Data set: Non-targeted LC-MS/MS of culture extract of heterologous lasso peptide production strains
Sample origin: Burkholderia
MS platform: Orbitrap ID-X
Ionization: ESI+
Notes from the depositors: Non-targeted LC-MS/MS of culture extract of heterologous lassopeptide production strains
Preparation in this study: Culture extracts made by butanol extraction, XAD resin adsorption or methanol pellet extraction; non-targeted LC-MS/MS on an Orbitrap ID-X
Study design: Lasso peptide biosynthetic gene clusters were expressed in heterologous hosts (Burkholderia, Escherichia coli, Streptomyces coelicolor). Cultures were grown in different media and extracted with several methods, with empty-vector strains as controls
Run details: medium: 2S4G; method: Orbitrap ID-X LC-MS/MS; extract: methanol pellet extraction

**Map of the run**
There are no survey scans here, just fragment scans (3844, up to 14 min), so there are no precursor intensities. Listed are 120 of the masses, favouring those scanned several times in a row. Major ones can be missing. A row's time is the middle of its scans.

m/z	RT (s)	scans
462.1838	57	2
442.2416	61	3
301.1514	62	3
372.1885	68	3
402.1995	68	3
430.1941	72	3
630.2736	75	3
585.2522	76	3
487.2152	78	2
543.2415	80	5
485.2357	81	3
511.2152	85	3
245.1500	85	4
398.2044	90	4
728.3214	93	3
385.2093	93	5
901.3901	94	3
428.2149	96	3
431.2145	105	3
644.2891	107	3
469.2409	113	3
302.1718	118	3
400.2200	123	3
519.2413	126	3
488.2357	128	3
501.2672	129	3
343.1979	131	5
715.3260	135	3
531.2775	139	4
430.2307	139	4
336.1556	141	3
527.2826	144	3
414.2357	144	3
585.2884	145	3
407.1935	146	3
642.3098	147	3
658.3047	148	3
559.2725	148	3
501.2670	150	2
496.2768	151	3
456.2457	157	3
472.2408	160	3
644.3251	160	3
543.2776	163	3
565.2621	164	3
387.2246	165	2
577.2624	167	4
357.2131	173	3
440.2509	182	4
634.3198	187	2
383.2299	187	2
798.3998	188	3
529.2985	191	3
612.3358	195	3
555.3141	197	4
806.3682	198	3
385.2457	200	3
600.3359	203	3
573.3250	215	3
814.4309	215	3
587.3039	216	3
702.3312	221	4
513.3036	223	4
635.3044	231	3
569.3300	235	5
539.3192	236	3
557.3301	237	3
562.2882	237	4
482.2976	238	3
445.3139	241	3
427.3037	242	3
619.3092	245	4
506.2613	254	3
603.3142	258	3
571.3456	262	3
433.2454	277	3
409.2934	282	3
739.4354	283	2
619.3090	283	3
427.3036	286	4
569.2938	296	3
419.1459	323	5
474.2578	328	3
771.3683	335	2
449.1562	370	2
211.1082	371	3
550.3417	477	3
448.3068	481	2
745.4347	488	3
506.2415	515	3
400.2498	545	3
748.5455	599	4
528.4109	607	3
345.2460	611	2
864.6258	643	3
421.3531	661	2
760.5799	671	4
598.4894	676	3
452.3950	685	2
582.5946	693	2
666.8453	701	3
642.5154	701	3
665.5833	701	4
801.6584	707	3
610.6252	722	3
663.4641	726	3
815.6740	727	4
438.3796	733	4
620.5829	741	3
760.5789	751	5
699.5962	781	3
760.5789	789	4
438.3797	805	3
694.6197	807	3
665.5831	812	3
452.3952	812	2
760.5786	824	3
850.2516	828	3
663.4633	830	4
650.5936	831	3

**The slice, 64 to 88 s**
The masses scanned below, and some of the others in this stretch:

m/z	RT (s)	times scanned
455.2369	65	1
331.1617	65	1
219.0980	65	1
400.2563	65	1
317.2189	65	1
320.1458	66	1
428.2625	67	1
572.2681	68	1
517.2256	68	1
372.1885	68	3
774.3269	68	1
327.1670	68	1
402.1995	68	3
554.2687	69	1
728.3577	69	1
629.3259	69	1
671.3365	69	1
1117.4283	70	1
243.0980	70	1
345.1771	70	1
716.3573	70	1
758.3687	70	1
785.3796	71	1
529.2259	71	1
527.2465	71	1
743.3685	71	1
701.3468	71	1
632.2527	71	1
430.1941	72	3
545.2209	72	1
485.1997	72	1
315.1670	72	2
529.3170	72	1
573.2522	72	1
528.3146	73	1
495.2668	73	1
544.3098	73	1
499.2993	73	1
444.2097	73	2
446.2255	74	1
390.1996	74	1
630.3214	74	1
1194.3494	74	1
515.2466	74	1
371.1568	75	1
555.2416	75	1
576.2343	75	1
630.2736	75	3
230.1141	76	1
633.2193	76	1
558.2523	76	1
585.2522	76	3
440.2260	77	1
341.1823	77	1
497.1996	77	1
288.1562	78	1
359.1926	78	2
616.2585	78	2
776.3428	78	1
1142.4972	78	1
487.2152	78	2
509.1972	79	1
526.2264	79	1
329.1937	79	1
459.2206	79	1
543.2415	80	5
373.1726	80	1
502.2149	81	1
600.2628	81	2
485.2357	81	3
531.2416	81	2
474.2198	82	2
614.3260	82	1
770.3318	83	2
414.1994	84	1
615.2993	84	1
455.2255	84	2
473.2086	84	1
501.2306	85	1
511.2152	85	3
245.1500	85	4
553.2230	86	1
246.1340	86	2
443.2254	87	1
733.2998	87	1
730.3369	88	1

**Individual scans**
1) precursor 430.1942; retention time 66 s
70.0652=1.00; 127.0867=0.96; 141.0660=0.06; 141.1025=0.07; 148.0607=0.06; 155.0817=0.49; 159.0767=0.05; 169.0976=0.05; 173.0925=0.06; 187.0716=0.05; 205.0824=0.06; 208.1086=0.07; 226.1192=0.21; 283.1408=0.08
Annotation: Likely formula C17H27N5O8 ([M+H]+, ion C17H28N5O8+). (p = 0.98). Class: Polypeptides.
Ranked candidates for C17H27N5O8 [M+H]+: CC(NC(=O)C1CCCN1C(=O)CN)C(=O)NCC(=O)NC(CCC(=O)O)C(=O)O (in silico) 22% | none of these 78%
Fragment ions: 283.1408 = C12H19N4O4+ loss of C5H9NO4 | 226.1192 = C10H16N3O3+ | 208.1086 = C10H14N3O2+ | 205.0824 = C7H13N2O5+ | 187.0716 = C7H11N2O4+ | 173.0925 = C7H13N2O3+ | 169.0976 = C8H13N2O2+ | 159.0767 = C6H11N2O3+ | 155.0817 = C7H11N2O2+ | 148.0607 = C5H10NO4+ | 141.1025 = C7H13N2O+ | 141.0660 = C6H9N2O2+ | 127.0867 = C6H11N2O+ | 70.0652 = C4H8N+

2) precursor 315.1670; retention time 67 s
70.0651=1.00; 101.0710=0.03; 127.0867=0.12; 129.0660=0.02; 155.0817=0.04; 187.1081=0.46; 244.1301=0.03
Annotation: Likely formula C13H22N4O5 ([M+H]+, ion C13H23N4O5+). (p = 1.00). Class: Polypeptides.
Ranked candidates for C13H22N4O5 [M+H]+: CC(N)C(=O)NCC(=O)N1CCCC1C(=O)NC(C)C(=O)O (in silico) 21% | none of these 79%
Fragment ions: 187.1081 = C8H15N2O3+ loss of C5H8N2O2 | 127.0867 = C6H11N2O+ loss of C7H12N2O4 | 70.0651 = C4H8N+

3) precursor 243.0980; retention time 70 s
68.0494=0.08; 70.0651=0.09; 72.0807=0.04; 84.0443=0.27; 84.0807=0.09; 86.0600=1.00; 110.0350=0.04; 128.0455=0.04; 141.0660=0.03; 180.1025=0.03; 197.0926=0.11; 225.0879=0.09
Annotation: Likely formula C10H14N2O5 ([M+H]+, ion C10H15N2O5+). (p = 0.94). Class: Carboxylic acids and derivatives.
Ranked candidates for C10H14N2O5 [M+H]+: O=C(O)CCC1NC(=O)C2CC(O)CN2C1=O (in silico) 20% | none of these 80%
Fragment ions: 225.0879 = C10H13N2O4+ loss of H2O | 197.0926 = C9H13N2O3+ loss of CH2O2 | 86.0600 = C4H8NO+ loss of C6H7NO4 | 84.0807 = C5H10N+ loss of C5H5NO5 | 84.0443 = C4H6NO+ loss of C6H9NO4 | 72.0807 = C4H10N+ loss of C6H5NO5 | 70.0651 = C4H8N+ loss of C6H7NO5 | 68.0494 = C4H6N+ loss of C6H9NO5

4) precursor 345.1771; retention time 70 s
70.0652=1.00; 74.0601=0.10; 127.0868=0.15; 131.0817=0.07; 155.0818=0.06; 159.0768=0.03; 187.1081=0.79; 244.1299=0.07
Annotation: Likely formula C14H24N4O6 ([M+H]+, ion C14H25N4O6+). (p = 0.99). Class: Polypeptides.
Ranked candidates for C14H24N4O6 [M+H]+: CC(NC(=O)C1CCCN1C(=O)CNC(=O)C(N)C(C)O)C(=O)O (in silico) 18% | none of these 82%
Fragment ions: 244.1299 = C10H18N3O4+ loss of C4H7NO2 | 187.1081 = C8H15N2O3+ loss of C6H10N2O3 | 155.0818 = C7H11N2O2+ loss of C7H14N2O4 | 131.0817 = C5H11N2O2+ | 127.0868 = C6H11N2O+ | 74.0601 = C3H8NO+ | 70.0652 = C4H8N+

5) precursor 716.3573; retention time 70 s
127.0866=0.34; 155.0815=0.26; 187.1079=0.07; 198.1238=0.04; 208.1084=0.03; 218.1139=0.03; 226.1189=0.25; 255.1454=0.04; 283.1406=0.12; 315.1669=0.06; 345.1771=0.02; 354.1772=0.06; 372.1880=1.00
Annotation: Low-mass fragments fit 155.0815 C7H11N2O2+, 127.0866 C6H11N2O+. Ranked ion formulas (unconfirmed): C28H54N5O16+, score 0.26. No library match.

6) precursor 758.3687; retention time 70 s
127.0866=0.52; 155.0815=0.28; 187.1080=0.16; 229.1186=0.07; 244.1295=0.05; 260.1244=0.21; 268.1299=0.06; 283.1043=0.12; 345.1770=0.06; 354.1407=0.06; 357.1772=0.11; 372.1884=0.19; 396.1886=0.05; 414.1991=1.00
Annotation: Low-mass fragments fit 155.0815 C7H11N2O2+, 127.0866 C6H11N2O+. Ranked ion formulas (unconfirmed): C33H57N3NaO15+, score 0.13. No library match.

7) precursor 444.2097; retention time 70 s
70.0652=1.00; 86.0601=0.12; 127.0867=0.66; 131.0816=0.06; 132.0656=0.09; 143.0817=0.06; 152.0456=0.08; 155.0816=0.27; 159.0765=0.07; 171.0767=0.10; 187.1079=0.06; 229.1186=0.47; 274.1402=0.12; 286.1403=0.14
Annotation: Likely formula C18H29N5O8 ([M+H]+, ion C18H30N5O8+). (p = 0.80).
Fragment ions: 286.1403 = C12H20N3O5+ loss of C6H10N2O3 | 274.1402 = C11H20N3O5+ loss of C7H10N2O3 | 229.1186 = C10H17N2O4+ | 187.1079 = C8H15N2O3+ | 171.0767 = C7H11N2O3+ | 159.0765 = C6H11N2O3+ | 155.0816 = C7H11N2O2+ | 152.0456 = C6H6N3O2+ | 143.0817 = C6H11N2O2+ | 132.0656 = C5H10NO3+ | 131.0816 = C5H11N2O2+ | 127.0867 = C6H11N2O+ | 86.0601 = C4H8NO+ | 70.0652 = C4H8N+

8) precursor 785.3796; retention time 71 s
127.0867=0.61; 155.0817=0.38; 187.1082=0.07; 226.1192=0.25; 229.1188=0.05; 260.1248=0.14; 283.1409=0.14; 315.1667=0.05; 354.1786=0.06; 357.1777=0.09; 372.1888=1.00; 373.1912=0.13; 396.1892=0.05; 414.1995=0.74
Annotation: Low-mass fragments fit 155.0817 C7H11N2O2+, 127.0867 C6H11N2O+. No formula scored well. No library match.

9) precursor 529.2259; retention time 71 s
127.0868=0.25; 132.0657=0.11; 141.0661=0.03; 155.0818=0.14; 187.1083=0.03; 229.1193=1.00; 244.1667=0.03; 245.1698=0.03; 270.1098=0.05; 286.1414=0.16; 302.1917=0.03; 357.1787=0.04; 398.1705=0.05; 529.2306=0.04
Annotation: Low-mass fragments fit 155.0818 C7H11N2O2+, 132.0657 C5H10NO3+, 127.0868 C6H11N2O+. Ranked ion formulas (unconfirmed): C21H33N6O10+, score 0.09. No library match.

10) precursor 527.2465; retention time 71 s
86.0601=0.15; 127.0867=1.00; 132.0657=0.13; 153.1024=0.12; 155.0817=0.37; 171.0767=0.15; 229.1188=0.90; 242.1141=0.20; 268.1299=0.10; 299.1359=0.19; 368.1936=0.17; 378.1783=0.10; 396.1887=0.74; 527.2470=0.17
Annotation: Likely formula C22H34N6O9 ([M+H]+, ion C22H35N6O9+). (p = 0.96). Class: Polypeptides.
Ranked candidates for C22H34N6O9 [M+H]+: NCC(=O)N1CCCC1C(=O)NC(CO)C(=O)NCC(=O)N1CCCC1C(=O)N1CC(O)CC1C(=O)O (in silico) 11% | none of these 89%
Fragment ions: 527.2470 = precursor | 396.1887 = C17H26N5O6+ loss of C5H9NO3 | 378.1783 = C17H24N5O5+ loss of C5H11NO4 | 368.1936 = C16H26N5O5+ loss of C6H9NO4 | 299.1359 = C12H19N4O5+ | 268.1299 = C12H18N3O4+ | 242.1141 = C10H16N3O4+ | 171.0767 = C7H11N2O3+ | 155.0817 = C7H11N2O2+ | 153.1024 = C8H13N2O+ | 132.0657 = C5H10NO3+ | 127.0867 = C6H11N2O+ | 86.0601 = C4H8NO+

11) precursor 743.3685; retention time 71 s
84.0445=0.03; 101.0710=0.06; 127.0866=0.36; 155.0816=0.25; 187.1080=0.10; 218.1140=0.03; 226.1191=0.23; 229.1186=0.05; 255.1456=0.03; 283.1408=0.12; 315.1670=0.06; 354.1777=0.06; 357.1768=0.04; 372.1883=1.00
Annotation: Tentative composition C30H51N10O12+. This ion alone may not settle the call. (p = 0.60).
Fragment ions: 229.1186 = C10H17N2O4+ | 226.1191 = C10H16N3O3+ | 187.1080 = C8H15N2O3+ | 155.0816 = C7H11N2O2+ | 127.0866 = C6H11N2O+ | 101.0710 = C4H9N2O+

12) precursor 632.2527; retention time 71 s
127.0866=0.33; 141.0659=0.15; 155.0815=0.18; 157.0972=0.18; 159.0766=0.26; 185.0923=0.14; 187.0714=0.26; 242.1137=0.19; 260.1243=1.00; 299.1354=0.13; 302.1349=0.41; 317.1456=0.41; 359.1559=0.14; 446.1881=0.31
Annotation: Low-mass fragments fit 159.0766 C6H11N2O3+, 157.0972 C7H13N2O2+, 155.0815 C7H11N2O2+, 141.0659 C6H9N2O2+, 127.0866 C6H11N2O+. Ranked ion formulas (unconfirmed): C34H39N3O7P+, score 0.37. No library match.

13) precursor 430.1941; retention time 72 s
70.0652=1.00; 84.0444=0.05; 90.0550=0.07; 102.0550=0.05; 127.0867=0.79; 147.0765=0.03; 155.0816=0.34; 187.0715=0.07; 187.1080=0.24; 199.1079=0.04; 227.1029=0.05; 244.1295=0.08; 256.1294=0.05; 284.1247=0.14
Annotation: Likely formula C17H27N5O8 ([M+H]+, ion C17H28N5O8+). (p = 0.92). Class: Polypeptides.
Fragment ions: 284.1247 = C12H18N3O5+ loss of C5H10N2O3 | 256.1294 = C11H18N3O4+ loss of C6H10N2O4 | 244.1295 = C10H18N3O4+ loss of C7H10N2O4 | 227.1029 = C10H15N2O4+ | 199.1079 = C9H15N2O3+ | 187.1080 = C8H15N2O3+ | 187.0715 = C7H11N2O4+ | 155.0816 = C7H11N2O2+ | 127.0867 = C6H11N2O+ | 102.0550 = C4H8NO2+ | 90.0550 = C3H8NO2+ | 84.0444 = C4H6NO+ | 70.0652 = C4H8N+

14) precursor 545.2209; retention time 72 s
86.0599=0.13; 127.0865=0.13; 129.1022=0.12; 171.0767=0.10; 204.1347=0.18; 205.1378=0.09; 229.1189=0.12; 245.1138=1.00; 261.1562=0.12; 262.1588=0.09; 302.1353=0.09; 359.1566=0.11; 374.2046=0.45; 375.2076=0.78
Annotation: Low-mass fragments fit 171.0767 C7H11N2O3+, 129.1022 C6H13N2O+, 127.0865 C6H11N2O+, 86.0599 C4H8NO+. Ranked ion formulas (unconfirmed): C21H33N6O11+, score 0.23. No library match.

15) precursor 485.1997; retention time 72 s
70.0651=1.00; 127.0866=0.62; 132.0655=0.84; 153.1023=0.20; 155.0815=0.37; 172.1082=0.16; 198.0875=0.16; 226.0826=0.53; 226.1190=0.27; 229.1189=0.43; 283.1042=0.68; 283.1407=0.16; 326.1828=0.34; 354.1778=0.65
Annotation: Low-mass fragments fit 172.1082 C7H14N3O2+, 155.0815 C7H11N2O2+, 153.1023 C8H13N2O+, 132.0655 C5H10NO3+, 127.0866 C6H11N2O+, 70.0651 C4H8N+. Ranked ion formulas (unconfirmed): C19H29N6O9+, score 0.23. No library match.

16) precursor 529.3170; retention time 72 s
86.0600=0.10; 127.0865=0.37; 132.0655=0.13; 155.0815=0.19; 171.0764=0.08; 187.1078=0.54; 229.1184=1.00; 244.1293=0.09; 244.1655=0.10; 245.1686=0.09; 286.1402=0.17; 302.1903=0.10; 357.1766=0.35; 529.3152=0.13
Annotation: Likely formula C23H41N7O7 ([M+H]+, ion C23H42N7O7+). The selected precursor is its M+1 isotope peak. (p = 0.73)

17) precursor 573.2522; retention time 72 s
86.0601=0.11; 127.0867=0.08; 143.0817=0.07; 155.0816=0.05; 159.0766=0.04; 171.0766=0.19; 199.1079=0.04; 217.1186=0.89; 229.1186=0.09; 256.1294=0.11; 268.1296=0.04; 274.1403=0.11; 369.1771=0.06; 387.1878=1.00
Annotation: Likely formula C23H36N6O11 ([M+H]+, ion C23H37N6O11+). (p = 0.98). Class: Carboxylic acids and derivatives.
Ranked candidates for C23H36N6O11 [M+H]+: CC(O)C(NC(=O)C1CCCN1C(=O)CNC(=O)C1CC(O)CN1C(=O)C(CCC(=O)O)NC(=O)CN)C(=O)O (in silico) 17% | none of these 83%
Fragment ions: 274.1403 = C11H20N3O5+ | 268.1296 = C12H18N3O4+ | 256.1294 = C11H18N3O4+ | 229.1186 = C10H17N2O4+ | 217.1186 = C9H17N2O4+ | 199.1079 = C9H15N2O3+ | 171.0766 = C7H11N2O3+ | 155.0816 = C7H11N2O2+ | 143.0817 = C6H11N2O2+ | 127.0867 = C6H11N2O+ | 86.0601 = C4H8NO+

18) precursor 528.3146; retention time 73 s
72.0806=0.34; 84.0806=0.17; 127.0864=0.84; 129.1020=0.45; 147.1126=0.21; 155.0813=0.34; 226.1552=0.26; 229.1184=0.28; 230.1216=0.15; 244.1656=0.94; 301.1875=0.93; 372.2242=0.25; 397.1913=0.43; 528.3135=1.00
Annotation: Likely formula C23H41N7O7 ([M+H]+, ion C23H42N7O7+). (p = 0.88). Class: Polypeptides.
Fragment ions: 528.3135 = precursor | 372.2242 = C16H30N5O5+ loss of C7H12N2O2 | 301.1875 = C13H25N4O4+ | 244.1656 = C11H22N3O3+ | 229.1184 = C10H17N2O4+ | 226.1552 = C11H20N3O2+ | 155.0813 = C7H11N2O2+ | 147.1126 = C6H15N2O2+ | 129.1020 = C6H13N2O+ | 127.0864 = C6H11N2O+ | 84.0806 = C5H10N+ | 72.0806 = C4H10N+

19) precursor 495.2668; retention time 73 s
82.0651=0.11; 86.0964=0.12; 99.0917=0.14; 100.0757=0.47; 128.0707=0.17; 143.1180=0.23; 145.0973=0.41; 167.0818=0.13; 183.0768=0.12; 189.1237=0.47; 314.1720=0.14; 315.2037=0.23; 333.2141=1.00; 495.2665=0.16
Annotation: Likely formula C20H38N4O10 ([M+H]+, ion C20H39N4O10+). (p = 0.99). Class: Carboxylic acids and derivatives.
Fragment ions: 495.2665 = precursor | 333.2141 = C14H29N4O5+ loss of C6H10O5 | 315.2037 = C14H27N4O4+ loss of C6H12O6 | 314.1720 = C14H24N3O5+ loss of C6H15NO5 | 189.1237 = C8H17N2O3+ | 183.0768 = C8H11N2O3+ | 167.0818 = C8H11N2O2+ | 145.0973 = C6H13N2O2+ | 143.1180 = C7H15N2O+ | 128.0707 = C6H10NO2+ | 100.0757 = C5H10NO+ | 99.0917 = C5H11N2+ | 86.0964 = C5H12N+ | 82.0651 = C5H8N+

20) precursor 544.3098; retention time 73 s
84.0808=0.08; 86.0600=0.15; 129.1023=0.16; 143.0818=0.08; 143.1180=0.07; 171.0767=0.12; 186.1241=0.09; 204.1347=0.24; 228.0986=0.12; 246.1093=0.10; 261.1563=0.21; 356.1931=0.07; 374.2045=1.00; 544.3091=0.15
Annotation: Tentative composition C23H42N7O8+. (p = 0.51).
Fragment ions: 544.3091 = precursor | 374.2045 = C15H28N5O6+ loss of C8H14N2O2 | 356.1931 = C15H26N5O5+ loss of C8H16N2O3 | 261.1563 = C10H21N4O4+ | 204.1347 = C8H18N3O3+ | 186.1241 = C8H16N3O2+ | 171.0767 = C7H11N2O3+ | 143.1180 = C7H15N2O+ | 143.0818 = C6H11N2O2+ | 129.1023 = C6H13N2O+ | 86.0600 = C4H8NO+ | 84.0808 = C5H10N+

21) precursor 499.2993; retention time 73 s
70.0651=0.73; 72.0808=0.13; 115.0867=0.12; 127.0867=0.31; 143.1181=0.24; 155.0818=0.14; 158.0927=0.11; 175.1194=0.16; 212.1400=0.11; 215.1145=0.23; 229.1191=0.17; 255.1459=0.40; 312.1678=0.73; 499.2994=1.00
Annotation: Likely formula C21H38N8O6 ([M+H]+, ion C21H39N8O6+). (p = 1.00). Class: Polypeptides.
Fragment ions: 499.2994 = precursor | 255.1459 = C11H19N4O3+ | 215.1145 = C8H15N4O3+ | 212.1400 = C10H18N3O2+ | 175.1194 = C6H15N4O2+ | 158.0927 = C6H12N3O2+ | 155.0818 = C7H11N2O2+ | 143.1181 = C7H15N2O+ | 127.0867 = C6H11N2O+ | 115.0867 = C5H11N2O+ | 72.0808 = C4H10N+ | 70.0651 = C4H8N+

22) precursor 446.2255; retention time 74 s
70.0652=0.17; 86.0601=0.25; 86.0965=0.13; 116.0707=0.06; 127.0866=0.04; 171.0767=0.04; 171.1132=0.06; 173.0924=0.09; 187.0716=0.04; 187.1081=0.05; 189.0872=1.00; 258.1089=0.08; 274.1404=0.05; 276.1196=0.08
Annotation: Likely formula C18H31N5O8 ([M+H]+, ion C18H32N5O8+). (p = 0.98). Class: Polypeptides.
Fragment ions: 276.1196 = C10H18N3O6+ loss of C8H14N2O2 | 274.1404 = C11H20N3O5+ loss of C7H12N2O3 | 258.1089 = C10H16N3O5+ loss of C8H16N2O3 | 189.0872 = C7H13N2O4+ | 187.1081 = C8H15N2O3+ | 187.0716 = C7H11N2O4+ | 173.0924 = C7H13N2O3+ | 171.1132 = C8H15N2O2+ | 171.0767 = C7H11N2O3+ | 116.0707 = C5H10NO2+ | 86.0965 = C5H12N+ | 86.0601 = C4H8NO+ | 70.0652 = C4H8N+

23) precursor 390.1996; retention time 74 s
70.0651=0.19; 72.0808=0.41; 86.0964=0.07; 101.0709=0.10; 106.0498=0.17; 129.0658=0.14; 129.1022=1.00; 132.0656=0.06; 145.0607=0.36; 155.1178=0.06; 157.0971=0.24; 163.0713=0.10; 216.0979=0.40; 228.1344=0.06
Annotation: Likely formula C15H27N5O7 ([M+H]+, ion C15H28N5O7+). (p = 0.79).
Fragment ions: 228.1344 = C10H18N3O3+ loss of C5H10N2O4 | 216.0979 = C8H14N3O4+ loss of C7H14N2O3 | 163.0713 = C5H11N2O4+ | 157.0971 = C7H13N2O2+ | 155.1178 = C8H15N2O+ | 145.0607 = C5H9N2O3+ | 132.0656 = C5H10NO3+ | 129.1022 = C6H13N2O+ | 129.0658 = C5H9N2O2+ | 106.0498 = C3H8NO3+ | 101.0709 = C4H9N2O+ | 86.0964 = C5H12N+ | 72.0808 = C4H10N+ | 70.0651 = C4H8N+

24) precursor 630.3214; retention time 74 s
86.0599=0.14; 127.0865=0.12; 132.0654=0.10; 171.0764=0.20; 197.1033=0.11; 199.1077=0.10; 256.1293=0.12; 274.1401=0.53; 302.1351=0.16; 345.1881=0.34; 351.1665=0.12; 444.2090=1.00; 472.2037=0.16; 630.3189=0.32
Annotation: Low-mass fragments fit 171.0764 C7H11N2O3+, 132.0654 C5H10NO3+, 127.0865 C6H11N2O+, 86.0599 C4H8NO+. No formula scored well. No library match.

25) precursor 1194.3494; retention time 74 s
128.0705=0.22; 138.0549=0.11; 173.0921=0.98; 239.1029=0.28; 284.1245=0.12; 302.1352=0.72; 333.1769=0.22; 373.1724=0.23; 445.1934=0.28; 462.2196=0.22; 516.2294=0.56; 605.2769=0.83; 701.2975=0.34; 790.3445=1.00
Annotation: Tentatively CC(=O)NC1C(OP(=O)(O)OP(=O)(O)OCC2OC(n3ccc(=O)[nH]c3=O)C(O)C2O)OC(CO)C(O)C1OC(C)C(=O)NC(C)C(=O)NC(CCC(=O)NC(CCCC(N)C(=O)O)C(=O)NC(C)C(=O)NC(C)C(=O)O)C(=O)O or a related isomer (C41H65N9O28P2, [M+H]+). (p = 0.51).
Ranked candidates for C41H65N9O28P2 [M+H]+: CC(=O)NC1C(OP(=O)(O)OP(=O)(O)OCC2OC(n3ccc(=O)[nH]c3=O)C(O)C2O)OC(CO)C(O)C1OC(C)C(=O)NC(C)C(=O)NC(CCC(=O)NC(CCCC(N)C(=O)O)C(=O)NC(C)C(=O)NC(C)C(=O)O)C(=O)O 41% | CC(=O)NC1C(OP(=O)(O)OP(=O)(O)OCC2OC(n3ccc(=O)[nH]c3=O)C(O)C2O)OC(CO)C(O)C1OC(C)C(=O)NC(C)C(=O)NC(CCC(=O)O)C(=O)NC(CCCC(N)C(=O)O)C(=O)NC(C)C(=O)NC(C)C(=O)O 7% | CC(=O)NC1C(OP(=O)(O)OP(=O)(O)OCC2OC(n3ccc(=O)[nH]c3=O)C(O)C2O)OC(CO)C(O)C1OC(C)C(=O)NC(C)C(=O)NC(CCC(=O)NC(CCCC(N)C(=O)NC(C)C(=O)NC(C)C(=O)O)C(=O)O)C(=O)O 3% | none of these 49%
Fragment ions: 239.1029 = C11H15N2O4+ | 173.0921 = C7H13N2O3+ | 128.0705 = C6H10NO2+

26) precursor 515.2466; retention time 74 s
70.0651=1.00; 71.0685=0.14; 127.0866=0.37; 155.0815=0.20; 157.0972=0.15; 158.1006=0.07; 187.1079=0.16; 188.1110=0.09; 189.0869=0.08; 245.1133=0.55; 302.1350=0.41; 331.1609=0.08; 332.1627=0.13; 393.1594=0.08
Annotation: Low-mass fragments fit 157.0972 C7H13N2O2+, 155.0815 C7H11N2O2+, 127.0866 C6H11N2O+, 70.0651 C4H8N+. No formula scored well. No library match.

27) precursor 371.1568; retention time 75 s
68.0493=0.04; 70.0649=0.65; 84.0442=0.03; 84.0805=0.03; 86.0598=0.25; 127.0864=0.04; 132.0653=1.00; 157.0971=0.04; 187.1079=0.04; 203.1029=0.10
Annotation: Low-mass fragments fit 132.0653 C5H10NO3+, 86.0598 C4H8NO+, 70.0649 C4H8N+. Ranked ion formulas (unconfirmed): C15H23N4O7+, score 0.43. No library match.

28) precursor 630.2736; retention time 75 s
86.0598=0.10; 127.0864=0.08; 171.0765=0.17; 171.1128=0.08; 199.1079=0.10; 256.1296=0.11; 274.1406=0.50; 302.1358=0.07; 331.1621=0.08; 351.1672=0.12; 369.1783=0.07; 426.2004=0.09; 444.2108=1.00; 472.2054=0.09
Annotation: Likely formula C25H39N7O12 ([M+H]+, ion C25H40N7O12+). (p = 0.91). Class: Polypeptides.
Ranked candidates for C25H39N7O12 [M+H]+: CC(O)C(NC(=O)C1CCCN1C(=O)CNC(=O)C1CC(O)CN1C(=O)C(CCC(=O)O)NC(=O)CN)C(=O)NCC(=O)O (in silico) 15% | none of these 85%
Fragment ions: 351.1672 = C16H23N4O5+ | 331.1621 = C13H23N4O6+ | 199.1079 = C9H15N2O3+ | 171.1128 = C8H15N2O2+ | 171.0765 = C7H11N2O3+ | 127.0864 = C6H11N2O+ | 86.0598 = C4H8NO+

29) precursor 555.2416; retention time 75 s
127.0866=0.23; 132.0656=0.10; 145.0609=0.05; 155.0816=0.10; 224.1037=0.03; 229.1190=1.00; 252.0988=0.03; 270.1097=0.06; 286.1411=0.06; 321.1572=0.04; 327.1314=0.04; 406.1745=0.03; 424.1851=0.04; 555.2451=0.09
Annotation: Ion formula C23H35N6O10+; adduct and structure open. This ion alone may not settle the call. (p = 0.92).
Fragment ions: 555.2451 = precursor | 155.0816 = C7H11N2O2+ | 145.0609 = C5H9N2O3+ | 132.0656 = C5H10NO3+ | 127.0866 = C6H11N2O+

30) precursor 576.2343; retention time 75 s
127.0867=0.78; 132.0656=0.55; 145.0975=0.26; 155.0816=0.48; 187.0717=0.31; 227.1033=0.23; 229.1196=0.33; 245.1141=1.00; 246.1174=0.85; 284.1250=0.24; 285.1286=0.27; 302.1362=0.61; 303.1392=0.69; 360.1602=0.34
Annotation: Low-mass fragments fit 155.0816 C7H11N2O2+, 145.0975 C6H13N2O2+, 132.0656 C5H10NO3+, 127.0867 C6H11N2O+. No formula scored well. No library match.

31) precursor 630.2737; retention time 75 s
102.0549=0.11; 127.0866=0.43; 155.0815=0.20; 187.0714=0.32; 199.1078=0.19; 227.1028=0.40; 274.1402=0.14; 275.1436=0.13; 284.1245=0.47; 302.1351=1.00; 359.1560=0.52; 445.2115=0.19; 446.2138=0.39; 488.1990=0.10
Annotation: Tentative composition C25H40N7O12+. (p = 0.57).
Fragment ions: 488.1990 = C19H30N5O10+ loss of C6H10N2O2 | 275.1436 = C20H19O+ | 227.1028 = C10H15N2O4+ | 199.1078 = C9H15N2O3+ | 187.0714 = C7H11N2O4+ | 155.0815 = C7H11N2O2+ | 127.0866 = C6H11N2O+ | 102.0549 = C4H8NO2+

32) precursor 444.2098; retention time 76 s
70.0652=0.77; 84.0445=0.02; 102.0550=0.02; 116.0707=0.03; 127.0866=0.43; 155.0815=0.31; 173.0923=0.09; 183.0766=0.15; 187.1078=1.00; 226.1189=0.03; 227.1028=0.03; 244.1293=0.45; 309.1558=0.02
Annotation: Likely formula C18H29N5O8 ([M+H]+, ion C18H30N5O8+). (p = 0.77).
Ranked candidates for C18H29N5O8 [M+H]+: COC(=O)CNC(=O)C1CCCN1C(=O)CNC(=O)C(CCC(O)C(N)=O)NC(C)=O 16% | none of these 84%
Fragment ions: 244.1293 = C10H18N3O4+ | 187.1078 = C8H15N2O3+ | 183.0766 = C8H11N2O3+ | 173.0923 = C7H13N2O3+ | 155.0815 = C7H11N2O2+ | 127.0866 = C6H11N2O+ | 70.0652 = C4H8N+

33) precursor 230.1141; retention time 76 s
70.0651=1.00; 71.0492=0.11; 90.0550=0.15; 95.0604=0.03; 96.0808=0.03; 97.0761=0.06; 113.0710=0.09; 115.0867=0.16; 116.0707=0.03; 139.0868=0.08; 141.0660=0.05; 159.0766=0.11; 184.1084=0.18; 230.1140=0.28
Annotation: Ion formula C9H16N3O4+; adduct and structure open. (p = 0.99). Class: Carboxylic acids and derivatives.
Fragment ions: 230.1140 = precursor | 184.1084 = C8H14N3O2+ loss of CH2O2 | 159.0766 = C6H11N2O3+ loss of C3H5NO | 141.0660 = C6H9N2O2+ loss of C3H7NO2 | 139.0868 = C7H11N2O+ loss of C2H5NO3 | 115.0867 = C5H11N2O+ loss of C4H5NO3 | 113.0710 = C5H9N2O+ loss of C4H7NO3 | 97.0761 = C5H9N2+ loss of C4H7NO4 | 90.0550 = C3H8NO2+ loss of C6H8N2O2 | 71.0492 = C4H7O+ loss of C5H9N3O3 | 70.0651 = C4H8N+ loss of C5H8N2O4

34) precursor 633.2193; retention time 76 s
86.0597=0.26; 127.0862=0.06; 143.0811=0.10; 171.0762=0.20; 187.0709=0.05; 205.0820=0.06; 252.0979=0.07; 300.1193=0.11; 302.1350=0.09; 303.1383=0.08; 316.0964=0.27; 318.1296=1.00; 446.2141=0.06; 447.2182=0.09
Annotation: Low-mass fragments fit 171.0762 C7H11N2O3+, 143.0811 C6H11N2O2+, 86.0597 C4H8NO+. No formula scored well. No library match.

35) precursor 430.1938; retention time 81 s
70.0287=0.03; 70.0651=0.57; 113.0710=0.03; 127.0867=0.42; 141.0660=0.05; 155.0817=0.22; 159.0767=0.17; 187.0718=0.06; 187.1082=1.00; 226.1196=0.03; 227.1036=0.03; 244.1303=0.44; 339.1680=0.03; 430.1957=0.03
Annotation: Likely formula C17H27N5O8 ([M+H]+, ion C17H28N5O8+). (p = 0.97).
Ranked candidates for C17H27N5O8 [M+H]+: CC(NC(=O)C1CCCN1C(=O)CNC(=O)C(C)NC(=O)C(N)CC(=O)O)C(=O)O (in silico) 15% | none of these 85%
Fragment ions: 430.1957 = precursor | 187.1082 = C8H15N2O3+ | 187.0718 = C7H11N2O4+ | 159.0767 = C6H11N2O3+ | 155.0817 = C7H11N2O2+ | 141.0660 = C6H9N2O2+ | 127.0867 = C6H11N2O+ | 70.0651 = C4H8N+

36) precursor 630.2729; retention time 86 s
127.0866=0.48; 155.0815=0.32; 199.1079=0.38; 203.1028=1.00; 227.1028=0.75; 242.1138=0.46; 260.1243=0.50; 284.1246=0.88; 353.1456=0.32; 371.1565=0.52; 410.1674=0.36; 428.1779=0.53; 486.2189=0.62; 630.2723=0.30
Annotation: Likely formula C25H39N7O12 ([M+H]+, ion C25H40N7O12+). A better scan would help confirm this. (p = 0.82).
Ranked candidates for C25H39N7O12 [M+H]+: CC(O)C(NC(=O)C1CCCN1C(=O)CNC(=O)C1CC(O)CN1C(=O)C(CCC(=O)O)NC(=O)CN)C(=O)NCC(=O)O (in silico) 12% | none of these 88%
Fragment ions: 630.2723 = precursor | 486.2189 = C20H32N5O9+ loss of C5H8N2O3 | 371.1565 = C15H23N4O7+ | 260.1243 = C10H18N3O5+ | 242.1138 = C10H16N3O4+ | 227.1028 = C10H15N2O4+ | 203.1028 = C8H15N2O4+ | 199.1079 = C9H15N2O3+ | 155.0815 = C7H11N2O2+ | 127.0866 = C6H11N2O+

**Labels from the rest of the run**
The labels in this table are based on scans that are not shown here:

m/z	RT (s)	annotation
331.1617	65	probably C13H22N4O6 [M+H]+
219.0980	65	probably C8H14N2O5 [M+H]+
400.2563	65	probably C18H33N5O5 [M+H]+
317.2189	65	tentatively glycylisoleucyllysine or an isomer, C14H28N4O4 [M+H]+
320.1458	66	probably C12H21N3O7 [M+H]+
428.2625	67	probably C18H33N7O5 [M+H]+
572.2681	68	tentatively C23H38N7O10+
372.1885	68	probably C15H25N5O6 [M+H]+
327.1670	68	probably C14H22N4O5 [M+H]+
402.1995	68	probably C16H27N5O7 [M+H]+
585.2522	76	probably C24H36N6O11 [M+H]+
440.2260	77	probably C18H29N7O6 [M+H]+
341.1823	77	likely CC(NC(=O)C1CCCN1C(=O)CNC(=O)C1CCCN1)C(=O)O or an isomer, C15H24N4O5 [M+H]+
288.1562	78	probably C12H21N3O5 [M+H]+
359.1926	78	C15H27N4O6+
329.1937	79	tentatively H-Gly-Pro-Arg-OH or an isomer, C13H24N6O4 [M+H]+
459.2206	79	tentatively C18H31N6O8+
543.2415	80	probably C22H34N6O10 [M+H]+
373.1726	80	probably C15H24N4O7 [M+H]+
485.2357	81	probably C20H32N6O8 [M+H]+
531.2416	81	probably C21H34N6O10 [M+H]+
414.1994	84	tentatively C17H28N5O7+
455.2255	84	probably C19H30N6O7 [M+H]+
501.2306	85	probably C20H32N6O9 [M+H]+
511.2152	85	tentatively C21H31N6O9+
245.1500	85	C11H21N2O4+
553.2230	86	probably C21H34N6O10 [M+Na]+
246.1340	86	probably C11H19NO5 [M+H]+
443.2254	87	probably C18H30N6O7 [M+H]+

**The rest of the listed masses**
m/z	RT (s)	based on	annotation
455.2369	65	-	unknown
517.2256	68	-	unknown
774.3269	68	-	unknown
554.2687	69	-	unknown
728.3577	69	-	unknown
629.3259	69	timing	probably [2M+H]+ of the molecule that gives 315.1670 (C13H22N4O5)
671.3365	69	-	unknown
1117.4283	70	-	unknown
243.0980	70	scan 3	probably C10H14N2O5 [M+H]+
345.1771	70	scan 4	probably C14H24N4O6 [M+H]+
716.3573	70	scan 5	unknown
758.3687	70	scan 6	unknown
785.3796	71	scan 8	unknown
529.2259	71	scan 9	unknown
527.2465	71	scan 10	probably C22H34N6O9 [M+H]+
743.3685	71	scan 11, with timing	probably [2M+H]+ of the molecule that gives 372.1885 (C15H25N5O6)
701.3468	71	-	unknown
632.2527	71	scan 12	unknown
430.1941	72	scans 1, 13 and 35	probably C17H27N5O8 [M+H]+
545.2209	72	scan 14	unknown
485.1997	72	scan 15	unknown
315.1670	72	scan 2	probably C13H22N4O5 [M+H]+
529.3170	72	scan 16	perhaps an isotope peak of C23H42N7O7+
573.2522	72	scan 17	probably C23H36N6O11 [M+H]+
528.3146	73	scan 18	probably C23H41N7O7 [M+H]+
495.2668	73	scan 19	probably C20H38N4O10 [M+H]+
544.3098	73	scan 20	tentatively C23H42N7O8+
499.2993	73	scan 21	probably C21H38N8O6 [M+H]+
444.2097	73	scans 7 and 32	probably C18H29N5O8 [M+H]+
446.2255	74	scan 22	probably C18H31N5O8 [M+H]+
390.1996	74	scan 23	probably C15H27N5O7 [M+H]+
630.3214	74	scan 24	unknown
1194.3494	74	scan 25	tentatively CC(=O)NC1C(OP(=O)(O)OP(=O)(O)OCC2OC(n3ccc(=O)[nH]c3=O)C(O)C2O)OC(CO)C(O)C1OC(C)C(=O)NC(C)C(=O)NC(CCC(=O)NC(CCCC(N)C(=O)O)C(=O)NC(C)C(=O)NC(C)C(=O)O)C(=O)O or an isomer, C41H65N9O28P2 [M+H]+
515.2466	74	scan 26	unknown
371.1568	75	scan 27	unknown
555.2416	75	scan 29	probably C23H35N6O10+
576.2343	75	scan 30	unknown
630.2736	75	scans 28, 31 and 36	probably C25H39N7O12 [M+H]+
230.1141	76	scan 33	C9H16N3O4+
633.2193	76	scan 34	unknown
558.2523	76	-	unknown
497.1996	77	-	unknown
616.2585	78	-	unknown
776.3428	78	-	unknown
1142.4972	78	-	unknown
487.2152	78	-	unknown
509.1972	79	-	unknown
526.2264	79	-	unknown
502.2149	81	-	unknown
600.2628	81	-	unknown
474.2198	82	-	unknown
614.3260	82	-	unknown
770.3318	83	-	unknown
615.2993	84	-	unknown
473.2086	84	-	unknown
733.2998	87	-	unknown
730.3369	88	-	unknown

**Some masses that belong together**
- At 68 s, 2 masses probably come from one molecule, C15H25N5O6: 372.1885 [M+H]+ and 743.3685 [2M+H]+.
- At 72 s, 2 masses probably come from one molecule, C13H22N4O5: 315.1670 [M+H]+ and 629.3259 [2M+H]+.